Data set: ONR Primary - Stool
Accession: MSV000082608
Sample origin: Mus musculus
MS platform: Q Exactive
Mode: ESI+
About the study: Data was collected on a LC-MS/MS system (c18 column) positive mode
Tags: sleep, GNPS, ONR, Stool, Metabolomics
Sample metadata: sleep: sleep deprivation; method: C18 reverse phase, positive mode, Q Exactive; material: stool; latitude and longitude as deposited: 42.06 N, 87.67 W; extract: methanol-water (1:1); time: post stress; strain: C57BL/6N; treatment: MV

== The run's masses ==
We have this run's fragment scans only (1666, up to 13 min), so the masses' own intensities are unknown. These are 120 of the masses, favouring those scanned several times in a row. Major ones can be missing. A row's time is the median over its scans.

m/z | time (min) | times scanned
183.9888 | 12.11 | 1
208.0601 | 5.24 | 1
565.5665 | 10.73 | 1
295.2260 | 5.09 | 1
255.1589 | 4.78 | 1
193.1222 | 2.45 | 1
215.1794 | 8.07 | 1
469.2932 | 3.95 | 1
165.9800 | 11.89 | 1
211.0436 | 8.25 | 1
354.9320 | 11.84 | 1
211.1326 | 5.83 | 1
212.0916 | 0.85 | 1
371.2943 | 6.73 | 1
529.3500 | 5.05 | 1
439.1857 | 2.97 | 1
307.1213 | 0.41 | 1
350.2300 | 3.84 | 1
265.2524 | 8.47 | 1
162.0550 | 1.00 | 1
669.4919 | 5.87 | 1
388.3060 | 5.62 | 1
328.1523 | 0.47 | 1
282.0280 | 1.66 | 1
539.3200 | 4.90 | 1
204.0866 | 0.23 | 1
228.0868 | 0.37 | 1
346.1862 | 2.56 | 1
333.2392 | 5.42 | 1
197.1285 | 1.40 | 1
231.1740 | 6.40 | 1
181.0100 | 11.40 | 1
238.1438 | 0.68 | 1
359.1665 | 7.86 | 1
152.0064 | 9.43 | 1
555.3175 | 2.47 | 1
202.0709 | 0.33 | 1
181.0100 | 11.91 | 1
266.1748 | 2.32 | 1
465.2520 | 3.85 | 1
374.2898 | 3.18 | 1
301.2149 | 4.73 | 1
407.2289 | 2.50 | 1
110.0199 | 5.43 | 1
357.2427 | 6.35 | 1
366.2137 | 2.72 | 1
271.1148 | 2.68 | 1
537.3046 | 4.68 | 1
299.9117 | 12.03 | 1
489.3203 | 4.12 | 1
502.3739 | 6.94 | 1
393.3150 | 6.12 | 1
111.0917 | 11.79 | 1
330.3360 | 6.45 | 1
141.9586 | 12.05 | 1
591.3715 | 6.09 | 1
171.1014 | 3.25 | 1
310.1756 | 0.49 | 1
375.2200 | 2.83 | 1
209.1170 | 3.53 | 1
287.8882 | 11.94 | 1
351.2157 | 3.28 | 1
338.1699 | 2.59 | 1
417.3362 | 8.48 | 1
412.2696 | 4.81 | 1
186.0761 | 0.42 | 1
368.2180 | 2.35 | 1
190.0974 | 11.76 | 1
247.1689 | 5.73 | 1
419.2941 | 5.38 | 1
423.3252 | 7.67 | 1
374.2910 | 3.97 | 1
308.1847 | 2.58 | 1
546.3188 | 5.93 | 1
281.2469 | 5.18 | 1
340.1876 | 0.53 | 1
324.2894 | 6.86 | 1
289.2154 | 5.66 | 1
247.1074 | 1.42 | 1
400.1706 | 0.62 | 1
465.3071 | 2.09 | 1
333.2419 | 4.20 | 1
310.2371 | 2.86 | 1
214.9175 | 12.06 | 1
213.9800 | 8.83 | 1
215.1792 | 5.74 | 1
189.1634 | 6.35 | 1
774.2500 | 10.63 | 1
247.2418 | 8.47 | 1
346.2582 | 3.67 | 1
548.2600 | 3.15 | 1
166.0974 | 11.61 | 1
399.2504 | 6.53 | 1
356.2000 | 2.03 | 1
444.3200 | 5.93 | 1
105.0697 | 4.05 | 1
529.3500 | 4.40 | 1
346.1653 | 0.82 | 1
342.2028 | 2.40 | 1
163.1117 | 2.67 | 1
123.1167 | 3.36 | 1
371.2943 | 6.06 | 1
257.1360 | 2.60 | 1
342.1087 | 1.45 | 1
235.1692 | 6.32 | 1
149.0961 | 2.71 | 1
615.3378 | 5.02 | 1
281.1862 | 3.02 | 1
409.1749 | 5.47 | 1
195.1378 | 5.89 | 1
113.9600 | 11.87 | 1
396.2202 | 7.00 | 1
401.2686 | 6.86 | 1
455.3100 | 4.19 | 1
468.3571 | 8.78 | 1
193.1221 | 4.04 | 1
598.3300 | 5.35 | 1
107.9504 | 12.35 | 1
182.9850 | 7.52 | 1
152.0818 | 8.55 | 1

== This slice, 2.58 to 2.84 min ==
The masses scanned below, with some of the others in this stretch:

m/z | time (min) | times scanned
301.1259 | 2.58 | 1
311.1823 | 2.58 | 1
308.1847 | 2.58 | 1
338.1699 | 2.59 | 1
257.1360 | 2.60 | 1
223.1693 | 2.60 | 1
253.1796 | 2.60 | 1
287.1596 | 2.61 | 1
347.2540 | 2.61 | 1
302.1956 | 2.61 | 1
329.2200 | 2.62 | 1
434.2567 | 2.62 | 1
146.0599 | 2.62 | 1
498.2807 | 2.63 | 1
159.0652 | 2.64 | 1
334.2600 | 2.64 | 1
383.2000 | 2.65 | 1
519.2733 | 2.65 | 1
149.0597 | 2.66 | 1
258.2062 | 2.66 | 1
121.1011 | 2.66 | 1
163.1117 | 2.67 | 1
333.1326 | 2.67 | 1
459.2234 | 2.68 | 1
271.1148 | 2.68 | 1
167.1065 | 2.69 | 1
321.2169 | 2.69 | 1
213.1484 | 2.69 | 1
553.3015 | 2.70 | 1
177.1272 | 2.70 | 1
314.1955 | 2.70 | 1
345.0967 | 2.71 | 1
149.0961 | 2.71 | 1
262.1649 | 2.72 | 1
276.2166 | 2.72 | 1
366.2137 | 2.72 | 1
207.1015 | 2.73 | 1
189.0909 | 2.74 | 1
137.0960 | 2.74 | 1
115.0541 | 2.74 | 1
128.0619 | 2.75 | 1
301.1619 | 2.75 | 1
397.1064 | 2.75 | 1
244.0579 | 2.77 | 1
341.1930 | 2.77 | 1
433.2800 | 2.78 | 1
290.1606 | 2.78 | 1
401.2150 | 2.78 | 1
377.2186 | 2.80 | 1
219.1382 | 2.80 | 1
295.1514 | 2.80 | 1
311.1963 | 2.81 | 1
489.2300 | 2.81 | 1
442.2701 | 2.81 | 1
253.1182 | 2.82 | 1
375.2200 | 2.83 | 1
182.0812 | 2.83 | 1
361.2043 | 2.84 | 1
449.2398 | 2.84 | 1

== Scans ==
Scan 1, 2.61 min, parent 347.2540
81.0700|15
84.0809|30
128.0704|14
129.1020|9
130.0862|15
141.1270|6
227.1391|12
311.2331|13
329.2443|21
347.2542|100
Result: Tentative composition C17H35N2O5+. (p = 0.67).
Fragment ions: m/z 81.0700 C6H9+ | m/z 84.0809 C5H10N+ | m/z 128.0704 C6H10NO2+ | m/z 129.1020 C6H13N2O+ | m/z 130.0862 C6H12NO2+ | m/z 141.1270 C9H17O+ | m/z 311.2331 C17H31N2O3+ | m/z 329.2443 C17H33N2O4+ | m/z 347.2542 C17H35N2O5+ (precursor)
Chance of each structure for C17H34N2O5 [M+H]+: N(2)-acetyl-N(6)-(1,4-dihydroxynonan-3-yl)-lysine, CCCCCC(O)C(CCO)NCCCCC(NC(C)=O)C(=O)O (0.48) | not listed (0.52)

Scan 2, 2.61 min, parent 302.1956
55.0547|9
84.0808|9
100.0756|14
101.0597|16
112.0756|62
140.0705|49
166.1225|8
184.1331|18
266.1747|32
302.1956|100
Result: C15H28NO5+; most likely C15H27NO5 as [M+H]+. No structure assigned. (p = 0.92).
Fragment ions: m/z 55.0547 C4H7+ | m/z 84.0808 C5H10N+ | m/z 100.0756 C5H10NO+ | m/z 101.0597 C5H9O2+ | m/z 112.0756 C6H10NO+ | m/z 140.0705 C7H10NO2+ | m/z 166.1225 C10H16NO+ | m/z 184.1331 C10H18NO2+ | m/z 266.1747 C15H24NO3+ | m/z 302.1956 C15H28NO5+ (precursor)

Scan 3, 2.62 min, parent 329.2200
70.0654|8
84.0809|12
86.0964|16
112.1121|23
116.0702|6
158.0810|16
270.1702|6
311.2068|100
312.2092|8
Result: Tentative composition C18H30N2NaO2+. This ion alone may not settle the call.

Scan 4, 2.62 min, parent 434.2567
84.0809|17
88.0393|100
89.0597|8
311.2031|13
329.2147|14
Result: Tentative formulas, best first: C21H40NO6S+, score 0.54. The first would be C21H39NO6S as [M+H]+. Assuming C21H40NO6S+: fragments: 329.2147 C18H33O3S+, 311.2031 C18H31O2S+, 88.0393 C3H6NO2+, 84.0809 C5H10N+.

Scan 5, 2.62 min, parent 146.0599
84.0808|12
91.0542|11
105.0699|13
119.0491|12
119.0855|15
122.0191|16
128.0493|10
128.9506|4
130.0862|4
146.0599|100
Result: The ion is C9H8NO+.

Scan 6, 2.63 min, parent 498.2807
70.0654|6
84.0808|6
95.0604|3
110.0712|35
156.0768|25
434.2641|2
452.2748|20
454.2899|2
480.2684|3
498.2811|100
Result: Tentative composition C24H40N3O8+. This scan alone may not settle the call. (p = 0.69).
Fragment ions: m/z 70.0654 C4H8N+ | m/z 84.0808 C5H10N+ | m/z 95.0604 C5H7N2+ | m/z 110.0712 C5H8N3+ | m/z 156.0768 C6H10N3O2+ | m/z 434.2641 C23H36N3O5+ | m/z 452.2748 C23H38N3O6+ | m/z 454.2899 C23H40N3O6+ | m/z 480.2684 C24H38N3O7+ | m/z 498.2811 C24H40N3O8+ (precursor)

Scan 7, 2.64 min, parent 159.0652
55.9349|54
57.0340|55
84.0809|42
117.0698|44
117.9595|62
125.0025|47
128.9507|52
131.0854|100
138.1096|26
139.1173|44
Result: Fragments with one fitting formula: 57.0340 C3H5O+.

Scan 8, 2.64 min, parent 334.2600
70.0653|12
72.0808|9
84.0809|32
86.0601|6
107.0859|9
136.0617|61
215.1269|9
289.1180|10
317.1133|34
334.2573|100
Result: Fragments with one fitting formula: 136.0617 C5H6N5+, 107.0859 C8H11+, 86.0601 C4H8NO+, 84.0809 C5H10N+, 72.0808 C4H10N+, 70.0653 C4H8N+.

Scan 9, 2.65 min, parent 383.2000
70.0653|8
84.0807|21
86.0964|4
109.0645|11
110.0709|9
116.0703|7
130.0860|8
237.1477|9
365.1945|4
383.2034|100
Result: Fragments with one fitting formula: 130.0860 C6H12NO2+, 116.0703 C5H10NO2+, 110.0709 C5H8N3+, 109.0645 C7H9O+, 86.0964 C5H12N+, 84.0807 C5H10N+, 70.0653 C4H8N+.

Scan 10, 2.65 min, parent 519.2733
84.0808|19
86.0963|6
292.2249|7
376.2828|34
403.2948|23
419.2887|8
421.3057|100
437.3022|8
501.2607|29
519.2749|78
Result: Fragments with one fitting formula: 86.0963 C5H12N+, 84.0808 C5H10N+. Tentative formulas, best first: C24H43N2O8S+, score 0.27.

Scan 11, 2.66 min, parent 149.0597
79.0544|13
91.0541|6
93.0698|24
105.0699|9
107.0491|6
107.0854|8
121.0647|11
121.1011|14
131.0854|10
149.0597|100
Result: The ion is C9H9O2+. (p = 1.00).
Fragment ions: m/z 79.0544 C6H7+ | m/z 91.0541 C7H7+ | m/z 93.0698 C7H9+ | m/z 105.0699 C8H9+ | m/z 107.0491 C7H7O+ | m/z 121.0647 C8H9O+ | m/z 149.0597 C9H9O2+ (precursor)

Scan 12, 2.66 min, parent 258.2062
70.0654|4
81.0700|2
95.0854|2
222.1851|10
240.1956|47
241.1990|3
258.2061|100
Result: The ion is C14H28NO3+. (p = 1.00).
Fragment ions: m/z 70.0654 C4H8N+ | m/z 81.0700 C6H9+ | m/z 95.0854 C7H11+ | m/z 222.1851 C14H24NO+ | m/z 240.1956 C14H26NO2+ | m/z 258.2061 C14H28NO3+ (precursor)

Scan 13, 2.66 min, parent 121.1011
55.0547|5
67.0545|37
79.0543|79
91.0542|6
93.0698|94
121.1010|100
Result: The ion is C9H13+. (p = 1.00).
Fragment ions: m/z 55.0547 C4H7+ | m/z 67.0545 C5H7+ | m/z 79.0543 C6H7+ | m/z 91.0542 C7H7+ | m/z 93.0698 C7H9+ | m/z 121.1010 C9H13+ (precursor)

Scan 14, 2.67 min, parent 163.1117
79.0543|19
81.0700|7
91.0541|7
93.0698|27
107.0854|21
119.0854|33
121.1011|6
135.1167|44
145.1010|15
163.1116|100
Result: The ion is C11H15O+. (p = 1.00).
Fragment ions: m/z 79.0543 C6H7+ | m/z 81.0700 C6H9+ | m/z 91.0541 C7H7+ | m/z 93.0698 C7H9+ | m/z 107.0854 C8H11+ | m/z 119.0854 C9H11+ | m/z 121.1011 C9H13+ | m/z 135.1167 C10H15+ | m/z 145.1010 C11H13+ | m/z 163.1116 C11H15O+ (precursor)

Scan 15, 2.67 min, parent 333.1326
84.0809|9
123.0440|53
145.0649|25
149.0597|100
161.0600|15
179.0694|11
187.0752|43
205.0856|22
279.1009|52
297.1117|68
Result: The ion is C18H21O6+. (p = 1.00).
Fragment ions: m/z 123.0440 C7H7O2+ | m/z 145.0649 C10H9O+ | m/z 149.0597 C9H9O2+ | m/z 161.0600 C10H9O2+ | m/z 179.0694 C10H11O3+ | m/z 187.0752 C12H11O2+ | m/z 205.0856 C12H13O3+ | m/z 279.1009 C18H15O3+ | m/z 297.1117 C18H17O4+

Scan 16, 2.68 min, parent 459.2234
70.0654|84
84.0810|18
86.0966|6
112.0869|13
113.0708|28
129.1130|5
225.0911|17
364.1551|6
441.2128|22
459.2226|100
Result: Losses from the precursor: H2O to 441.2128. Tentative formulas, best first: C23H31N4O6+, score 0.87. The first would be C23H30N4O6 as [M+H]+. Assuming C23H31N4O6+: peaks explained: 441.2128 C23H29N4O5+, 364.1551 C22H22NO4+, 225.0911 C15H13O2+, 129.1130 C5H13N4+, 113.0708 C5H9N2O+, 112.0869 C5H10N3+, 86.0966 C5H12N+, 84.0810 C5H10N+, 70.0654 C4H8N+.

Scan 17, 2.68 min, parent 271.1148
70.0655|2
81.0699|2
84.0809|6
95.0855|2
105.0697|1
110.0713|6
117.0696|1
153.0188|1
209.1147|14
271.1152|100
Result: Fragments with one fitting formula: 117.0696 C9H9+, 110.0713 C5H8N3+, 105.0697 C8H9+, 95.0855 C7H11+, 84.0809 C5H10N+, 81.0699 C6H9+, 70.0655 C4H8N+. Tentative formulas, best first: C9H15N6O4+, score 0.42.

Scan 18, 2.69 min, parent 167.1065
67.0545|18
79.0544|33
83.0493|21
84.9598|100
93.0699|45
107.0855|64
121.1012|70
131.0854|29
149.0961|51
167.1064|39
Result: Losses from the precursor: H2O to 149.0961, 2 H2O to 131.0854, CH2O2 to 121.1012, C2H4O2 to 107.0855. Fragments with one fitting formula: 149.0961 C10H13O+, 121.1012 C9H13+, 107.0855 C8H11+, 93.0699 C7H9+, 83.0493 C5H7O+, 79.0544 C6H7+, 67.0545 C5H7+.

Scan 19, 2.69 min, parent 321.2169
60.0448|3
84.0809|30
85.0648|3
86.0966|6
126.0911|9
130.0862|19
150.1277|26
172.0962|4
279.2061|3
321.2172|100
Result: Tentative composition C18H29N2O3+. This ion alone may not settle the call. (p = 0.87).
Fragment ions: m/z 60.0448 C2H6NO+ | m/z 84.0809 C5H10N+ | m/z 85.0648 C5H9O+ | m/z 86.0966 C5H12N+ | m/z 126.0911 C7H12NO+ | m/z 130.0862 C6H12NO2+ | m/z 150.1277 C10H16N+ | m/z 172.0962 C8H14NO3+ | m/z 279.2061 C16H27N2O2+ | m/z 321.2172 C18H29N2O3+ (precursor)

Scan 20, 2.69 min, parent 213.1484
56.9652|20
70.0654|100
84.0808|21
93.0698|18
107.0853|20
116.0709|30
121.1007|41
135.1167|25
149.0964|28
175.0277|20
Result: Fragments with one fitting formula: 135.1167 C10H15+, 121.1007 C9H13+, 107.0853 C8H11+, 93.0698 C7H9+.

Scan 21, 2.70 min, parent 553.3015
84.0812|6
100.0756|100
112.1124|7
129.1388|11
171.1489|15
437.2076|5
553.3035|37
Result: Fragments with one fitting formula: 129.1388 C7H17N2+, 112.1124 C7H14N+, 100.0756 C5H10NO+, 84.0812 C5H10N+. Tentative formulas, best first: C30H41N4O6+, score 0.16.

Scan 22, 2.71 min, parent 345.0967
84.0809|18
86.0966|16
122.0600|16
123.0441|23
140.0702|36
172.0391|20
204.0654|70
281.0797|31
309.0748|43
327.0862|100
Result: Losses from the precursor: H2O to 327.0862, 2 H2O to 309.0748. Fragments with one fitting formula: 123.0441 C7H7O2+, 122.0600 C7H8NO+, 86.0966 C5H12N+, 84.0809 C5H10N+.

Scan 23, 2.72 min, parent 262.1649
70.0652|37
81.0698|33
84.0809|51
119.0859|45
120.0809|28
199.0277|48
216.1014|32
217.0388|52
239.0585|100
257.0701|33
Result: Tentative composition C12H24NO5+. This scan alone may not settle the call.

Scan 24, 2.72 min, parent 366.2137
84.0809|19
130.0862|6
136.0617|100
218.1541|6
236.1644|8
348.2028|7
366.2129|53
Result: Tentative formulas, best first: C17H28N5O4+, score 0.85. The first would be C17H27N5O4 as [M+H]+. Assuming C17H28N5O4+: assigned product ions: 348.2028 C17H26N5O3+, 236.1644 C14H22NO2+, 218.1541 C14H20NO+, 136.0617 C5H6N5+, 130.0862 C6H12NO2+, 84.0809 C5H10N+.

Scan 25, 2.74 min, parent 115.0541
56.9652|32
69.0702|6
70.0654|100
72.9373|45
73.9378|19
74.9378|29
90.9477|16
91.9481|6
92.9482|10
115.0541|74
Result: Unknown.

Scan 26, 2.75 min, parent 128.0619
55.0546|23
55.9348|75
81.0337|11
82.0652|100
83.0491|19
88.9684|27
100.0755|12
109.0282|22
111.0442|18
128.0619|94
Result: Reads as inorganic or metal-containing ion. This scan alone may not settle the call. (p = 0.78)

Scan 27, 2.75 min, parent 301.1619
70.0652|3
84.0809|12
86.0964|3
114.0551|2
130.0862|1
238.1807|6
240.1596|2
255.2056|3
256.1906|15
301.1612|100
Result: Fragments with one fitting formula: 130.0862 C6H12NO2+, 114.0551 C5H8NO2+, 86.0964 C5H12N+, 84.0809 C5H10N+, 70.0652 C4H8N+.

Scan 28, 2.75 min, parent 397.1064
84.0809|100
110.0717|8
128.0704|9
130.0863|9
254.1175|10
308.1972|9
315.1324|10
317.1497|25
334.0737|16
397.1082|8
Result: Losses from the precursor: SO3 to 317.1497. Tentative formulas, best first: C17H21N2O7S+, score 0.53. The first would be C17H20N2O7S as [M+H]+. Assuming C17H21N2O7S+: assigned product ions: 334.0737 C16H16NO5S+, 317.1497 C17H21N2O4+, 254.1175 C16H16NO2+, 130.0863 C6H12NO2+, 128.0704 C6H10NO2+, 84.0809 C5H10N+.

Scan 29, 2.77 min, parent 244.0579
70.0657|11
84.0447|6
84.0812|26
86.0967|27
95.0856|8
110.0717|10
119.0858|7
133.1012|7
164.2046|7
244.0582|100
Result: Tentative composition C11H11NNaO4+. This ion alone may not settle the call.

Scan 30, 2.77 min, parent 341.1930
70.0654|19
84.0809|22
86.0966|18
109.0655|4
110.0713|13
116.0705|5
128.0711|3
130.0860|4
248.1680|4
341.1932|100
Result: Fragments with one fitting formula: 130.0860 C6H12NO2+, 128.0711 C6H10NO2+, 116.0705 C5H10NO2+, 110.0713 C5H8N3+, 86.0966 C5H12N+, 84.0809 C5H10N+, 70.0654 C4H8N+. Tentative formulas, best first: C14H25N6O4+, score 0.34.

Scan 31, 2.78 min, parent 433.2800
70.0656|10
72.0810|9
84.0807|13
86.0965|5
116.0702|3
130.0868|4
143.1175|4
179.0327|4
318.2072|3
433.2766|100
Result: Fragments with one fitting formula: 130.0868 C6H12NO2+, 116.0702 C5H10NO2+, 86.0965 C5H12N+, 84.0807 C5H10N+, 72.0810 C4H10N+, 70.0656 C4H8N+. Tentative formulas, best first: C23H37N4O4+, score 0.40.

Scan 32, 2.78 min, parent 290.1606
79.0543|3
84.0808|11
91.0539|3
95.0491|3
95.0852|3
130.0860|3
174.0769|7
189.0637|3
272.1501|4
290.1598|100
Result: Tentative composition C14H20N5O2+. (p = 0.55).
Fragment ions: m/z 79.0543 C6H7+ | m/z 84.0808 C5H10N+ | m/z 91.0539 C7H7+ | m/z 95.0491 C6H7O+ | m/z 95.0852 C7H11+ | m/z 130.0860 C6H12NO2+ | m/z 174.0769 C8H8N5+ | m/z 189.0637 C8H7N5O+• | m/z 272.1501 C14H18N5O+ | m/z 290.1598 C14H20N5O2+ (precursor)

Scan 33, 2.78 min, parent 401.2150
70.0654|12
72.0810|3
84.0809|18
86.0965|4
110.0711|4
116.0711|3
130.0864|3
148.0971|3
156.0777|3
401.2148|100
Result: Fragments with one fitting formula: 148.0971 C6H14NO3+, 130.0864 C6H12NO2+, 116.0711 C5H10NO2+, 110.0711 C5H8N3+, 86.0965 C5H12N+, 84.0809 C5H10N+, 72.0810 C4H10N+, 70.0654 C4H8N+.

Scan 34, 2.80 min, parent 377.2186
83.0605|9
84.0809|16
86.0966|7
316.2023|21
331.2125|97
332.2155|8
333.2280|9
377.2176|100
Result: Losses from the precursor: CH2O2 to 331.2125. Tentative formulas, best first: C19H29N4O4+, score 0.74. The first would be C19H28N4O4 as [M+H]+. Assuming C19H29N4O4+: peaks explained: 333.2280 C18H29N4O2+, 331.2125 C18H27N4O2+, 316.2023 C18H26N3O2+, 86.0966 C5H12N+, 84.0809 C5H10N+, 83.0605 C4H7N2+.

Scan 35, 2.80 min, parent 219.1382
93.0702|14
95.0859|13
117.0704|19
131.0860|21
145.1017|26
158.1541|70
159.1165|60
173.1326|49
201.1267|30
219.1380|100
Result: The ion is C14H19O2+. (p = 1.00).
Fragment ions: m/z 93.0702 C7H9+ | m/z 95.0859 C7H11+ | m/z 117.0704 C9H9+ | m/z 131.0860 C10H11+ | m/z 145.1017 C11H13+ | m/z 159.1165 C12H15+ | m/z 173.1326 C13H17+ | m/z 201.1267 C14H17O+ | m/z 219.1380 C14H19O2+ (precursor)

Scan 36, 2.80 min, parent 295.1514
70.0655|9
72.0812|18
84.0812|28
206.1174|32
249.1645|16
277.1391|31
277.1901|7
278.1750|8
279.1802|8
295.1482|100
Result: Fragments with one fitting formula: 84.0812 C5H10N+, 72.0812 C4H10N+, 70.0655 C4H8N+.

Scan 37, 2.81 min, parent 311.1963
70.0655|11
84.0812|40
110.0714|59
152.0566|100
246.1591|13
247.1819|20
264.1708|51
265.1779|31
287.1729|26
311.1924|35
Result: Fragments with one fitting formula: 110.0714 C5H8N3+, 84.0812 C5H10N+, 70.0655 C4H8N+.

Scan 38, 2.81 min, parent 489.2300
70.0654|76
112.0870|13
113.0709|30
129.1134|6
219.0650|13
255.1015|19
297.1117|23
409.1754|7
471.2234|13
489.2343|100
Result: Fragments with one fitting formula: 129.1134 C5H13N4+, 113.0709 C5H9N2O+, 112.0870 C5H10N3+, 70.0654 C4H8N+.

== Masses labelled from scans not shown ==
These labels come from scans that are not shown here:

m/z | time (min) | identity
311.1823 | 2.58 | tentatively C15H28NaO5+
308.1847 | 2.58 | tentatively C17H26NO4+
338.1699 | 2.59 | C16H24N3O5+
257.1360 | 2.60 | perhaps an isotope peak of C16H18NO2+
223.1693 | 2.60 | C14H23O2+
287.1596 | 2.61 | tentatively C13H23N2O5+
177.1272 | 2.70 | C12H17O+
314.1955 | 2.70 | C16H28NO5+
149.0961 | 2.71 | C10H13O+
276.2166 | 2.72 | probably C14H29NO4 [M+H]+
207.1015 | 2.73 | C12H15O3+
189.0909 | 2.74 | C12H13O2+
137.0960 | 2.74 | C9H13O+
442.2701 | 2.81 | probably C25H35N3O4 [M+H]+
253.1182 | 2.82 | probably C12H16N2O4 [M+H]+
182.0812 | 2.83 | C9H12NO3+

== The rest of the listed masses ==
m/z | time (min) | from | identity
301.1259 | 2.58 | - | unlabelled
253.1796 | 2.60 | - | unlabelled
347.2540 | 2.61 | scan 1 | tentatively C17H35N2O5+
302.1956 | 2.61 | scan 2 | probably C15H27NO5 [M+H]+
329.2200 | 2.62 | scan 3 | tentatively C18H30N2NaO2+
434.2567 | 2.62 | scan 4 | unlabelled
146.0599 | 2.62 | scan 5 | probably C9H8NO+
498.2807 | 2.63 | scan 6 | tentatively C24H40N3O8+
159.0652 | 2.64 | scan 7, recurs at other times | unlabelled (perhaps background, or a peak's tail)
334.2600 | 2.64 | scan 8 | unlabelled
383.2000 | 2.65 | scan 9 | unlabelled
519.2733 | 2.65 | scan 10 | unlabelled
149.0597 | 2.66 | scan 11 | C9H9O2+
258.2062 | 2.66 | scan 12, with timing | probably [M+H-H2O]+ of the molecule that gives 276.2166 (C14H29NO4)
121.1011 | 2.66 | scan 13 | C9H13+
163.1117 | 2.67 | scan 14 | C11H15O+
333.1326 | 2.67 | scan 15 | C18H21O6+
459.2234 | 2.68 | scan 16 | unlabelled
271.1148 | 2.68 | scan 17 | unlabelled
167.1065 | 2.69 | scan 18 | unlabelled
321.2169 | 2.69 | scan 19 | tentatively C18H29N2O3+
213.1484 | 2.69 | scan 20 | unlabelled
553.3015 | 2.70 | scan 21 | unlabelled
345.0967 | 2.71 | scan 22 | unlabelled
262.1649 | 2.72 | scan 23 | tentatively C12H24NO5+
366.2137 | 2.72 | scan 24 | unlabelled
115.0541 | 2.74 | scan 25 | unlabelled
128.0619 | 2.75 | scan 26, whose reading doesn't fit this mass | unlabelled
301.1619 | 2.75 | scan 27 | unlabelled
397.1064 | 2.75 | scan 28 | unlabelled
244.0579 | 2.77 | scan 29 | tentatively C11H11NNaO4+
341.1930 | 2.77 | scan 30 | unlabelled
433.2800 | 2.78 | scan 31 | unlabelled
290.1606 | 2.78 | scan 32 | tentatively C14H20N5O2+
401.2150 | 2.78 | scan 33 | unlabelled
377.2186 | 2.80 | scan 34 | unlabelled
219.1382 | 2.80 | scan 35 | C14H19O2+
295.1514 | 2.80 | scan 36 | unlabelled
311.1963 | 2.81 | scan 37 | unlabelled
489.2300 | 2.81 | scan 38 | unlabelled
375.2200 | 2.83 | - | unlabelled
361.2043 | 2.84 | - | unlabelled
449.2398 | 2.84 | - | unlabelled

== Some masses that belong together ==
- At 2.72 min, 2 masses probably come from one molecule, C14H29NO4: 276.2166 [M+H]+ and 258.2062 [M+H-H2O]+.